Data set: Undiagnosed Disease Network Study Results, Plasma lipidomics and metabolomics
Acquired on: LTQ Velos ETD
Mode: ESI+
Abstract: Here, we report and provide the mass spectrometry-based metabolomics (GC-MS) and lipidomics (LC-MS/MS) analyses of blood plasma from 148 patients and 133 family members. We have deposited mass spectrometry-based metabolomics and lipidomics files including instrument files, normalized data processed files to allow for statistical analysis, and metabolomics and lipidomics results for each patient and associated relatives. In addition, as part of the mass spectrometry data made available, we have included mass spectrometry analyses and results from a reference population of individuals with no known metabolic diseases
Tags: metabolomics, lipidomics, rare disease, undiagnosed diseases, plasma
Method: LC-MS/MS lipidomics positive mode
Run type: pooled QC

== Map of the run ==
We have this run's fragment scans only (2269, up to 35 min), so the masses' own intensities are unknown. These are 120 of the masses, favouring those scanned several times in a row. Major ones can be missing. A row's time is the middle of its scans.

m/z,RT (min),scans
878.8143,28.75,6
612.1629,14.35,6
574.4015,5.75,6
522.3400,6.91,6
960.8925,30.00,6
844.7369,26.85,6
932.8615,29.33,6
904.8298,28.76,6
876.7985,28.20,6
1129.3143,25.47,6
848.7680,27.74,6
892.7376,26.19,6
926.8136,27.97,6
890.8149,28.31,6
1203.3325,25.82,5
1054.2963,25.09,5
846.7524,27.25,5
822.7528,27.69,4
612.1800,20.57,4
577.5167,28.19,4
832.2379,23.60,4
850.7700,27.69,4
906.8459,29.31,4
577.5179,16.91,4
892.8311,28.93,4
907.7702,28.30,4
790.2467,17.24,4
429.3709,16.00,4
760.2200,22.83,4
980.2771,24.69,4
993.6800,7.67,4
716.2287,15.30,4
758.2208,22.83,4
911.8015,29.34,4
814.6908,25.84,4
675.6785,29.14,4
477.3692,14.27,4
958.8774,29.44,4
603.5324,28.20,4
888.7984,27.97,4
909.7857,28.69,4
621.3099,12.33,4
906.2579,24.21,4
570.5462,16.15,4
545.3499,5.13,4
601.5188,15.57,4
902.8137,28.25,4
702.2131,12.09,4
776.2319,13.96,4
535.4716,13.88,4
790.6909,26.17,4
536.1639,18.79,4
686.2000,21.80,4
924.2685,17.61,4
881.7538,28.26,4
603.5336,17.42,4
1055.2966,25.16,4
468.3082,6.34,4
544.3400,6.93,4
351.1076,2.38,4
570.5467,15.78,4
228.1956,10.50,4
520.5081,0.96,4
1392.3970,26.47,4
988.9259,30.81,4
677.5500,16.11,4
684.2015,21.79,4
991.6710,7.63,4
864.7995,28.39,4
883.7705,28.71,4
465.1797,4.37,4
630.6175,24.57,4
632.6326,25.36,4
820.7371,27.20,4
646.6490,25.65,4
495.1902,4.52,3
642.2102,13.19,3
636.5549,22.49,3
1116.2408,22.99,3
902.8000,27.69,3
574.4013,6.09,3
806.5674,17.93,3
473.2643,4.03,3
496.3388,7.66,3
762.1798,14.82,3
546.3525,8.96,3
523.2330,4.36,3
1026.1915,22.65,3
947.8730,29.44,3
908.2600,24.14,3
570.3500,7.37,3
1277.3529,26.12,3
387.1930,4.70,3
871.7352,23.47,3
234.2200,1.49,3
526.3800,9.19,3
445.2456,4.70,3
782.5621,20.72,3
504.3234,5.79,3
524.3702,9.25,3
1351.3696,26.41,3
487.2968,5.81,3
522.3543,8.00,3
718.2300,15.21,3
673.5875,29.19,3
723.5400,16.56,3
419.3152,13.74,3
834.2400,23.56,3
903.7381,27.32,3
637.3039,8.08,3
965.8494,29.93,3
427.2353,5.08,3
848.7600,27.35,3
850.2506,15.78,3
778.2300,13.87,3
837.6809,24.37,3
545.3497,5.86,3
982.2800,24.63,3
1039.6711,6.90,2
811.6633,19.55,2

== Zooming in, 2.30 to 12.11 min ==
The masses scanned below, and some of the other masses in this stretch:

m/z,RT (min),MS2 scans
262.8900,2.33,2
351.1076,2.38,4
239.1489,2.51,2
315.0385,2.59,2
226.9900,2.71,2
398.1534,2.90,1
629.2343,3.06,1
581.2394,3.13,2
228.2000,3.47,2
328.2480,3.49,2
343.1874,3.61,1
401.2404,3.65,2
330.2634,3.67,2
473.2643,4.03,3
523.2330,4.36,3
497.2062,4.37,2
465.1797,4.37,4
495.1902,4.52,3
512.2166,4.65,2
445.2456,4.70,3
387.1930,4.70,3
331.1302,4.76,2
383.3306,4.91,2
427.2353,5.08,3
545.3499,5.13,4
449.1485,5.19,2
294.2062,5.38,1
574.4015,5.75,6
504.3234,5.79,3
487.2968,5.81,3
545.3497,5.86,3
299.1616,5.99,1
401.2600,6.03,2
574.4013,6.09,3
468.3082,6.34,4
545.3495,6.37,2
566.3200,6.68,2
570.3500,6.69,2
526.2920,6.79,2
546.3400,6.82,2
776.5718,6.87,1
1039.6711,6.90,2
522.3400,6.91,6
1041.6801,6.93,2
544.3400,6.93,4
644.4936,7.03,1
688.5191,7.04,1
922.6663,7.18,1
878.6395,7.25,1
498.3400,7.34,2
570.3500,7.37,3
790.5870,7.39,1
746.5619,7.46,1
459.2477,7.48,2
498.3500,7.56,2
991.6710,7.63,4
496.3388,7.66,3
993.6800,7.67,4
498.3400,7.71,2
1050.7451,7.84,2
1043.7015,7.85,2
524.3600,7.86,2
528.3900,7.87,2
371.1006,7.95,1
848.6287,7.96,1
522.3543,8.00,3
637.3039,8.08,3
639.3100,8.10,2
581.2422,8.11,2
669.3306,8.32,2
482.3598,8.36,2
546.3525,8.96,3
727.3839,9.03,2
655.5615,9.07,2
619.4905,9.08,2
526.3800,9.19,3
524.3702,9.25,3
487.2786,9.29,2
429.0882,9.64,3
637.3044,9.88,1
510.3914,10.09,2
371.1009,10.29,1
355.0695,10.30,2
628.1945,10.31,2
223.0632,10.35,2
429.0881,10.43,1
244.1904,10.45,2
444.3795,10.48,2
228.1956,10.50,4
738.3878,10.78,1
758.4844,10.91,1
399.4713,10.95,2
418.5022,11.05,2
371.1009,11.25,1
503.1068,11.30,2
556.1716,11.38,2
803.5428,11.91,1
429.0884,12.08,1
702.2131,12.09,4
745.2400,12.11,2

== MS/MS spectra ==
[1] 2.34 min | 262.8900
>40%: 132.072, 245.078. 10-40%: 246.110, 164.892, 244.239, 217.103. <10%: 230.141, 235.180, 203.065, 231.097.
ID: Reads as inorganic or metal-containing ion. A better scan would help confirm this.

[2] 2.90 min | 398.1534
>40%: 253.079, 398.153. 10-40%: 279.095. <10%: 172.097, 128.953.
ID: Likely O=C(O)COCCN1CCN(C2=Nc3ccccc3Sc3ccccc32)CC1 (C21H23N3O3S, [M+H]+). Class: Benzothiazepines.
Fragment ions:
398.153: C21H24N3O3S+ precursor
279.095: C17H15N2S+ (loss of C4H9NO3)
253.079: C15H13N2S+ (loss of C6H11NO3)
172.097: C8H14NO3+
Candidates for C21H23N3O3S [M+H]+, with the chance of each:
74% O=C(O)COCCN1CCN(C2=Nc3ccccc3Sc3ccccc32)CC1
26% something else

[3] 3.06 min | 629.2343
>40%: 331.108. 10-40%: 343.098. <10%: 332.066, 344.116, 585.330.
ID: Ranked ion formulas (unconfirmed): C34H38NaO10+, score 0.19.

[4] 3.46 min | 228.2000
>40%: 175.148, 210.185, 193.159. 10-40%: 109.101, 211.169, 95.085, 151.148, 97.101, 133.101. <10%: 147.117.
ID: Unknown.

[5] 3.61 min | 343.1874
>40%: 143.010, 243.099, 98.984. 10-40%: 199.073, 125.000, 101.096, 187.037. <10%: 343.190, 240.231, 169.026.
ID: [M+H]+ of C14H31O7P; best candidate, uncertain: bis(2-butoxyethyl) 2-hydroxyethyl phosphate, CCCCOCCOP(=O)(OCCO)OCCOCCCC.
Fragment ions:
343.190: C14H32O7P+ precursor
243.099: C8H20O6P+ (loss of C6H12O)
199.073: C6H16O5P+ (loss of C8H16O2)
187.037: C4H12O6P+ (loss of C10H20O)
169.026: C4H10O5P+ (loss of C10H22O2)
143.010: C2H8O5P+
125.000: C2H6O4P+
101.096: C6H13O+
98.984: H4O4P+
Candidates for C14H31O7P [M+H]+, with the chance of each:
62% bis(2-butoxyethyl) 2-hydroxyethyl phosphate, CCCCOCCOP(=O)(OCCO)OCCOCCCC
5% CCCCOCCOCCOP(=O)(O)OCCOCCCC (in silico)
33% something else

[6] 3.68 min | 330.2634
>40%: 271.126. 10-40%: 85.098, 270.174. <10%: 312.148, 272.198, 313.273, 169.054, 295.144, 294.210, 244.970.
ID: Ion formula probably C18H36NO4+. Some main peaks are unassigned, so the spectrum may be mixed.

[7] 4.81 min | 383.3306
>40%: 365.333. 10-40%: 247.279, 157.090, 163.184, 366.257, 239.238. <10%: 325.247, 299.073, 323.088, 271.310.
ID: Ion formula probably C27H43O+. A better scan would help confirm this. Some main peaks are unassigned, so the spectrum may be mixed.

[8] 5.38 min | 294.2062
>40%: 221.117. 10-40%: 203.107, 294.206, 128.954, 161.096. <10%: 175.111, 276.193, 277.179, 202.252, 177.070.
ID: Ion formula probably C17H28NO3+. A better scan would help confirm this.
Fragment ions:
294.206: C17H28NO3+ precursor
277.179: C17H25O3+ (loss of NH3)
221.117: C13H17O3+ (loss of C4H11N)
175.111: C12H15O+ (loss of C5H13NO2)
161.096: C11H13O+ (loss of C6H15NO2)

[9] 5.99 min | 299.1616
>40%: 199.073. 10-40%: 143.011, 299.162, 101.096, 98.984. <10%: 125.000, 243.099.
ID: [M+H]+ of C12H27O6P; best candidate, uncertain: Bis(2-butoxyethyl) hydrogen phosphate, CCCCOCCOP(=O)(O)OCCOCCCC.
Fragment ions:
299.162: C12H28O6P+ precursor
199.073: C6H16O5P+ (loss of C6H12O)
143.011: C2H8O5P+ (loss of C10H20O)
125.000: C2H6O4P+ (loss of C10H22O2)
101.096: C6H13O+ (loss of C6H15O5P)
98.984: H4O4P+
Candidates for C12H27O6P [M+H]+, with the chance of each:
52% Bis(2-butoxyethyl) hydrogen phosphate, CCCCOCCOP(=O)(O)OCCOCCCC
3% bis(1-butoxyethyl) hydrogen phosphate, CCCCOC(C)OP(=O)(O)OC(C)OCCCC
45% something else

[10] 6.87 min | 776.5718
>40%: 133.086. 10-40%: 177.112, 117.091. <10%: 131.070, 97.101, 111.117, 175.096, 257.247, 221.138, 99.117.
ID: [M+NH4]+ of C38H78O14; a weak lead is CCCCCCCCCCCCOCCOCCOCCOCCOCCOCCOCCOCCOCCOCCOCCOCCOCCO or something close to it.
Fragment ions:
177.112: C8H17O4+
133.086: C6H13O3+
131.070: C6H11O3+
117.091: C6H13O2+
111.117: C8H15+
97.101: C7H13+

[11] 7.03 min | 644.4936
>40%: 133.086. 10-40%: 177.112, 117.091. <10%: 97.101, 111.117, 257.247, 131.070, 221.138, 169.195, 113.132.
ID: [M+NH4]+ of C32H66O11; a weak lead is CCCCCCCCCCCCOCCOCCOCCOCCOCCOCCOCCOCCOCCOCCO or something close to it.
Fragment ions:
257.247: C16H33O2+
177.112: C8H17O4+
133.086: C6H13O3+
131.070: C6H11O3+
117.091: C6H13O2+
111.117: C8H15+
97.101: C7H13+

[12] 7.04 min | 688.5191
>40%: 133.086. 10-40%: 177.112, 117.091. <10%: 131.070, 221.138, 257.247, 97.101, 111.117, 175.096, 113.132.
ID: [M+NH4]+ of C34H70O12; a weak lead is CCCCCCCCCCCCOCCOCCOCCOCCOCCOCCOCCOCCOCCOCCOCCO or something close to it.
Fragment ions:
177.112: C8H17O4+
133.086: C6H13O3+
131.070: C6H11O3+
117.091: C6H13O2+

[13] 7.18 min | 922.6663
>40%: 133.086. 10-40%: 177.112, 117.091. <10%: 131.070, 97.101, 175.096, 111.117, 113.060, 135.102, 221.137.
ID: Ion formula probably C45H96NO17+.
Fragment ions:
177.112: C8H17O4+
175.096: C8H15O4+
133.086: C6H13O3+
131.070: C6H11O3+
117.091: C6H13O2+
97.101: C7H13+
Candidates for C45H92O17 [M+NH4]+, with the chance of each:
42% CCCCCCCCCCCCCOCCOCCOCCOCCOCCOCCOCCOCCOCCOCCOCCOCCOCCOCCOCCOCCO
6% CC(C)CCCCCCCCCCOCCOCCOCCOCCOCCOCCOCCOCCOCCOCCOCCOCCOCCOCCOCCOCCO
52% something else

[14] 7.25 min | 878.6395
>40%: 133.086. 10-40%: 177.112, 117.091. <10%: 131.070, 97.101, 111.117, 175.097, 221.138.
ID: [M+NH4]+ of C43H88O16; a weak lead is CCCCCCCCCCCCCOCCOCCOCCOCCOCCOCCOCCOCCOCCOCCOCCOCCOCCOCCOCCO or something close to it. Class: Organooxygen compounds.
Fragment ions:
177.112: C8H17O4+
133.086: C6H13O3+
131.070: C6H11O3+
117.091: C6H13O2+
97.101: C7H13+
Candidates for C43H88O16 [M+NH4]+, with the chance of each:
24% CCCCCCCCCCCCCOCCOCCOCCOCCOCCOCCOCCOCCOCCOCCOCCOCCOCCOCCOCCO
12% CC(C)CCCCCCCCCCOCCOCCOCCOCCOCCOCCOCCOCCOCCOCCOCCOCCOCCOCCOCCO
64% something else

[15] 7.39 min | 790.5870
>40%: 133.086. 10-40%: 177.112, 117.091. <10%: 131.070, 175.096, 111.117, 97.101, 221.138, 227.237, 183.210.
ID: Likely formula C39H80O14 ([M+NH4]+, ion C39H84NO14+).
Fragment ions:
177.112: C8H17O4+
133.086: C6H13O3+
131.070: C6H11O3+
117.091: C6H13O2+
Candidates for C39H80O14 [M+NH4]+, with the chance of each:
29% CCCCCCCCCCCCCOCCOCCOCCOCCOCCOCCOCCOCCOCCOCCOCCOCCOCCO
11% CC(C)CCCCCCCCCCOCCOCCOCCOCCOCCOCCOCCOCCOCCOCCOCCOCCOCCO
60% something else

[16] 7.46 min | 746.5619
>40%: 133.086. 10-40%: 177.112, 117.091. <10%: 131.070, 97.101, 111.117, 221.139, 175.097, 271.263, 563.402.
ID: [M+NH4]+ of C37H76O13; a weak lead is CCCCCCCCCCCCCOCCOCCOCCOCCOCCOCCOCCOCCOCCOCCOCCOCCO or something close to it.
Fragment ions:
177.112: C8H17O4+
133.086: C6H13O3+
131.070: C6H11O3+
117.091: C6H13O2+
97.101: C7H13+
Candidates for C37H76O13 [M+NH4]+, with the chance of each:
35% CCCCCCCCCCCCCOCCOCCOCCOCCOCCOCCOCCOCCOCCOCCOCCOCCO
6% CC(C)CCCCCCCCCCOCCOCCOCCOCCOCCOCCOCCOCCOCCOCCOCCOCCO
59% something else

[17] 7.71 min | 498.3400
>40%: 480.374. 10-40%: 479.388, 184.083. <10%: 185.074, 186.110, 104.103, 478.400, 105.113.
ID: Ion formula probably C27H48NO7+. A better scan would help confirm this. Some main peaks are unassigned, so the spectrum may be mixed.

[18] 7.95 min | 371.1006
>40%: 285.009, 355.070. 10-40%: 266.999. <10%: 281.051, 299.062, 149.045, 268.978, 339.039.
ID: Reads as siloxane background ion. A better scan would help confirm this.

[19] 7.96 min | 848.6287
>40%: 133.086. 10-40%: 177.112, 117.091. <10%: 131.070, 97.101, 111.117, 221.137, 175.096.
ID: Likely formula C42H86O15 ([M+NH4]+, ion C42H90NO15+). Class: Organooxygen compounds.
Fragment ions:
177.112: C8H17O4+
133.086: C6H13O3+
131.070: C6H11O3+
117.091: C6H13O2+
111.117: C8H15+
97.101: C7H13+
Candidates for C42H86O15 [M+NH4]+, with the chance of each:
48% CCCCCCCCCCCCCCOCCOCCOCCOCCOCCOCCOCCOCCOCCOCCOCCOCCOCCOCCO
52% something else

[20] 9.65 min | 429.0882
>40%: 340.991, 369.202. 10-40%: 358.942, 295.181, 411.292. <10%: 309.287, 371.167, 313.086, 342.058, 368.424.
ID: Reads as siloxane background ion. A better scan would help confirm this.

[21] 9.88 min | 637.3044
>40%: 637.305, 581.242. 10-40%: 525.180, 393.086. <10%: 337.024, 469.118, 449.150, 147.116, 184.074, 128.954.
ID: [M+H]+ of C33H50O8P2; best candidate, uncertain: CC(C)(C)c1ccc(OP2(=O)OCC3(CO2)COP(=O)(Oc2ccc(C(C)(C)C)cc2C(C)(C)C)OC3)c(C(C)(C)C)c1. A better scan would help confirm this.
Fragment ions:
637.305: C33H51O8P2+ precursor
581.242: C29H43O8P2+ (loss of C4H8)
525.180: C25H35O8P2+ (loss of C8H16)
393.086: C15H23O8P2+
337.024: C11H15O8P2+
Candidates for C33H50O8P2 [M+H]+, with the chance of each:
57% CC(C)(C)c1ccc(OP2(=O)OCC3(CO2)COP(=O)(Oc2ccc(C(C)(C)C)cc2C(C)(C)C)OC3)c(C(C)(C)C)c1
43% something else

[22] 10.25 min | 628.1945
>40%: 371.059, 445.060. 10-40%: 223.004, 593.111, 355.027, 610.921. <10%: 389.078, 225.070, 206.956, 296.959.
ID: Reads as siloxane background ion. A better scan would help confirm this.

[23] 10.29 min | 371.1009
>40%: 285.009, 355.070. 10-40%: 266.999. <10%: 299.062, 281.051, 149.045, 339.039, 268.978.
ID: Reads as siloxane background ion. A better scan would help confirm this.

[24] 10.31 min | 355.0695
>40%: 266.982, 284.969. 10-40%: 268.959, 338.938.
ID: Reads as siloxane background ion. A better scan would help confirm this.

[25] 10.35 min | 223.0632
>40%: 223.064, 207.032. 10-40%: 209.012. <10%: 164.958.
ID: Reads as siloxane background ion.

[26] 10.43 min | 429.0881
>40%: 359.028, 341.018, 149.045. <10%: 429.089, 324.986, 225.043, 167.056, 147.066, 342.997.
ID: Reads as siloxane background ion.

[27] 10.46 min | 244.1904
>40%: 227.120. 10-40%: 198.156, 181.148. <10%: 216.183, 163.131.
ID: The ion is C13H26NO3+. A better scan would help confirm this. Some main peaks are unassigned, so the spectrum may be mixed.

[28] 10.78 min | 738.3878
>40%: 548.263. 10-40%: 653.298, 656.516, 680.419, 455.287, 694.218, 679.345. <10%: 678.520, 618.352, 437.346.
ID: [M+K]+ of C42H57N3O6; best candidate, uncertain: Antioxidant TH-1790, Cc1cc(C(C)(C)C)c(O)c(C)c1Cn1c(=O)n(Cc2c(C)cc(C(C)(C)C)c(O)c2C)c(=O)n(Cc2c(C)cc(C(C)(C)C)c(O)c2C)c1=O. Another ion of the same compound would help confirm this.
Fragment ions:
653.298: C37H46KN2O6+ (loss of C5H11N)
548.263: C30H41KN2O5+•
455.287: C22H44KN2O5+

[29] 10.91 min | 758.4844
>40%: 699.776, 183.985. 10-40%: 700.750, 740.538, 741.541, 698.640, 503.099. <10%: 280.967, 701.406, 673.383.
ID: Ion formula probably C44H64N5O6+. Another ion of the same compound would help confirm this.

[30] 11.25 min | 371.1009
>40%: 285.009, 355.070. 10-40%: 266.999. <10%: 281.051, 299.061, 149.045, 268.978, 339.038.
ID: Reads as siloxane background ion. A better scan would help confirm this.

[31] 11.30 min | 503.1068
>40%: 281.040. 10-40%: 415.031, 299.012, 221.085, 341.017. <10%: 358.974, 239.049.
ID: Reads as siloxane background ion.

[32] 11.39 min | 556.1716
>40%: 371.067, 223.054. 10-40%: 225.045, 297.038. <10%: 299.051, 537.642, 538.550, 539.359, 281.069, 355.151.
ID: Reads as siloxane background ion. A better scan would help confirm this.

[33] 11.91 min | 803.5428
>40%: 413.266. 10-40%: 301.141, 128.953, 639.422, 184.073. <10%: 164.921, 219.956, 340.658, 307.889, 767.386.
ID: Ion formula probably C48H76NaO8+.
Fragment ions:
413.266: C24H38NaO4+
301.141: C16H22NaO4+

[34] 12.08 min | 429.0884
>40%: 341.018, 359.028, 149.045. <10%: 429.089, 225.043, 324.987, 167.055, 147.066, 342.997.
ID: Reads as siloxane background ion.

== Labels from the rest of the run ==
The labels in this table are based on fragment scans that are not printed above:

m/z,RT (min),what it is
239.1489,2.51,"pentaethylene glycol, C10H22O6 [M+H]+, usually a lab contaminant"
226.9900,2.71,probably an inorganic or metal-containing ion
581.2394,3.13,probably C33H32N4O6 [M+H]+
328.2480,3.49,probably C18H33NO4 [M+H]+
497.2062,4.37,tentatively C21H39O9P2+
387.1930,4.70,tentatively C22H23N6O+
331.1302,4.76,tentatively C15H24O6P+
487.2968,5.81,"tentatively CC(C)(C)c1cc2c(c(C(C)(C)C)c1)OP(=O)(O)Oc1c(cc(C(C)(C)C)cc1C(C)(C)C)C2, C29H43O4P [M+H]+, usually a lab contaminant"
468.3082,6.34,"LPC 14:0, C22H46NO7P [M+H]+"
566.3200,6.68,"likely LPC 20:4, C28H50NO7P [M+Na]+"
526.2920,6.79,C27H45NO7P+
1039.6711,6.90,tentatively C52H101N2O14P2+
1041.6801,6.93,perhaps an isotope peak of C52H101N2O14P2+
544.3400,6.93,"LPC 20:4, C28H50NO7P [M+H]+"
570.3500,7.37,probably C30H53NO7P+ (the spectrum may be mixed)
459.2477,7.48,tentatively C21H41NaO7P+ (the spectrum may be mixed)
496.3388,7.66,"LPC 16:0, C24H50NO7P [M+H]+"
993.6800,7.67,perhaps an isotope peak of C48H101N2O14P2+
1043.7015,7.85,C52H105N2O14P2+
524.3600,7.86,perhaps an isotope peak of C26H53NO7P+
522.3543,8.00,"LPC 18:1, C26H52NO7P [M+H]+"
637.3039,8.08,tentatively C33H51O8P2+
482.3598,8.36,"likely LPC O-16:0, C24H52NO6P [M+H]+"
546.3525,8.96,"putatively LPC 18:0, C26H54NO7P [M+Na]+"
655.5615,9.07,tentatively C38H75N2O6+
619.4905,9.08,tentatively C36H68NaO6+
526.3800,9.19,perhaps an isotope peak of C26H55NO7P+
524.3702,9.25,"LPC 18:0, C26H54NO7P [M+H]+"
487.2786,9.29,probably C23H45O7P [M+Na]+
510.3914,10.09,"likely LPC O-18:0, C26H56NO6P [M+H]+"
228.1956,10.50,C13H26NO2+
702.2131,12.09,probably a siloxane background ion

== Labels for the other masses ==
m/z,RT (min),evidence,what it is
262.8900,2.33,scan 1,probably an inorganic or metal-containing ion
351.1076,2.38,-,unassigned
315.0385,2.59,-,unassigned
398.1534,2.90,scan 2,"likely O=C(O)COCCN1CCN(C2=Nc3ccccc3Sc3ccccc32)CC1, C21H23N3O3S [M+H]+"
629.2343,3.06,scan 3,unassigned
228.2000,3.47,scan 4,unassigned
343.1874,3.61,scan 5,"tentatively bis(2-butoxyethyl) 2-hydroxyethyl phosphate, C14H31O7P [M+H]+, usually a lab contaminant"
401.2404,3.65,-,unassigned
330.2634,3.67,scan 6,tentatively C18H36NO4+ (the spectrum may be mixed)
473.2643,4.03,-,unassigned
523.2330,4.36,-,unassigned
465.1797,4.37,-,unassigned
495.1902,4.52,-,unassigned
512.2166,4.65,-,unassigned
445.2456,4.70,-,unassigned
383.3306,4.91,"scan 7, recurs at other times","tentatively C27H43O+ (the spectrum may be mixed) (perhaps background, or a peak's tail)"
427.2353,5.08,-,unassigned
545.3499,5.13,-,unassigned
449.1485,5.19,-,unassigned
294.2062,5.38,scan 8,tentatively C17H28NO3+
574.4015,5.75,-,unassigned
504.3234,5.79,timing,"probably [M+NH4]+ of the molecule that gives 487.2968 (C29H43O4P), usually a lab contaminant"
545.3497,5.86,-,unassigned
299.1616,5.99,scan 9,"tentatively Bis(2-butoxyethyl) hydrogen phosphate, C12H27O6P [M+H]+, usually a lab contaminant"
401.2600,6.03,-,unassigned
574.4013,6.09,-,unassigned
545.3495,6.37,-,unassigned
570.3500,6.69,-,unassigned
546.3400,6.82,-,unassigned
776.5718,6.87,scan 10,"tentatively CCCCCCCCCCCCOCCOCCOCCOCCOCCOCCOCCOCCOCCOCCOCCOCCOCCO or an isomer, C38H78O14 [M+NH4]+, usually a lab contaminant"
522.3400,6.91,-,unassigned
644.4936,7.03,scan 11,"tentatively CCCCCCCCCCCCOCCOCCOCCOCCOCCOCCOCCOCCOCCOCCO or an isomer, C32H66O11 [M+NH4]+, usually a lab contaminant"
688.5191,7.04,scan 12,"tentatively CCCCCCCCCCCCOCCOCCOCCOCCOCCOCCOCCOCCOCCOCCOCCO or an isomer, C34H70O12 [M+NH4]+, usually a lab contaminant"
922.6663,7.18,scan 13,tentatively C45H96NO17+
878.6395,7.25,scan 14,"tentatively CCCCCCCCCCCCCOCCOCCOCCOCCOCCOCCOCCOCCOCCOCCOCCOCCOCCOCCOCCO or an isomer, C43H88O16 [M+NH4]+, usually a lab contaminant"
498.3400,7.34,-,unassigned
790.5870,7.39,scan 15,probably C39H80O14 [M+NH4]+
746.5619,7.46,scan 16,"tentatively CCCCCCCCCCCCCOCCOCCOCCOCCOCCOCCOCCOCCOCCOCCOCCOCCO or an isomer, C37H76O13 [M+NH4]+, usually a lab contaminant"
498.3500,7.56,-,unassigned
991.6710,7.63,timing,probably [2M+H]+ of the molecule that gives 496.3388 (LPC 16:0)
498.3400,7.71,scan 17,tentatively C27H48NO7+ (the spectrum may be mixed)
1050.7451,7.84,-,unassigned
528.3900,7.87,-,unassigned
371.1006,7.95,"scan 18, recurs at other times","probably a siloxane background ion (perhaps background, or a peak's tail)"
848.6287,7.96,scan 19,probably C42H86O15 [M+NH4]+
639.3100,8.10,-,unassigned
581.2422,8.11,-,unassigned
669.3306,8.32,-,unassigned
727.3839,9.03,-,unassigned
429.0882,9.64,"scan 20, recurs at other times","probably a siloxane background ion (perhaps background, or a peak's tail)"
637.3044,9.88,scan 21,"tentatively CC(C)(C)c1ccc(OP2(=O)OCC3(CO2)COP(=O)(Oc2ccc(C(C)(C)C)cc2C(C)(C)C)OC3)c(C(C)(C)C)c1, C33H50O8P2 [M+H]+, usually a lab contaminant"
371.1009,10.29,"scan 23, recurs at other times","probably a siloxane background ion (perhaps background, or a peak's tail)"
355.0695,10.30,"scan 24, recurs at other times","probably a siloxane background ion (perhaps background, or a peak's tail)"
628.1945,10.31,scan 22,probably a siloxane background ion
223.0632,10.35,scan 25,probably a siloxane background ion
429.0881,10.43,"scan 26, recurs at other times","probably a siloxane background ion (perhaps background, or a peak's tail)"
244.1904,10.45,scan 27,probably C13H26NO3+ (the spectrum may be mixed)
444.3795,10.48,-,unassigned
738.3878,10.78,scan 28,"tentatively Antioxidant TH-1790, C42H57N3O6 [M+K]+, usually a lab contaminant"
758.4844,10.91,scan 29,tentatively C44H64N5O6+
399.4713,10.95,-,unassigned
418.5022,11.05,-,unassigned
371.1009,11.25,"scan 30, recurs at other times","probably a siloxane background ion (perhaps background, or a peak's tail)"
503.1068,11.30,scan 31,probably a siloxane background ion
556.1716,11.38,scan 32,probably a siloxane background ion
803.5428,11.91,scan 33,tentatively C48H76NaO8+
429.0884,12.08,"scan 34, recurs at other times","probably a siloxane background ion (perhaps background, or a peak's tail)"
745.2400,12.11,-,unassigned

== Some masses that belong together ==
- At 5.81 min, 2 masses probably come from one molecule, tentatively CC(C)(C)c1cc2c(c(C(C)(C)C)c1)OP(=O)(O)Oc1c(cc(C(C)(C)C)cc1C(C)(C)C)C2 (C29H43O4P), usually a lab contaminant: 487.2968 [M+H]+ and 504.3234 [M+NH4]+.
- At 7.66 min, 2 masses probably come from one molecule, LPC 16:0 (C24H50NO7P): 496.3388 [M+H]+ and 991.6710 [2M+H]+.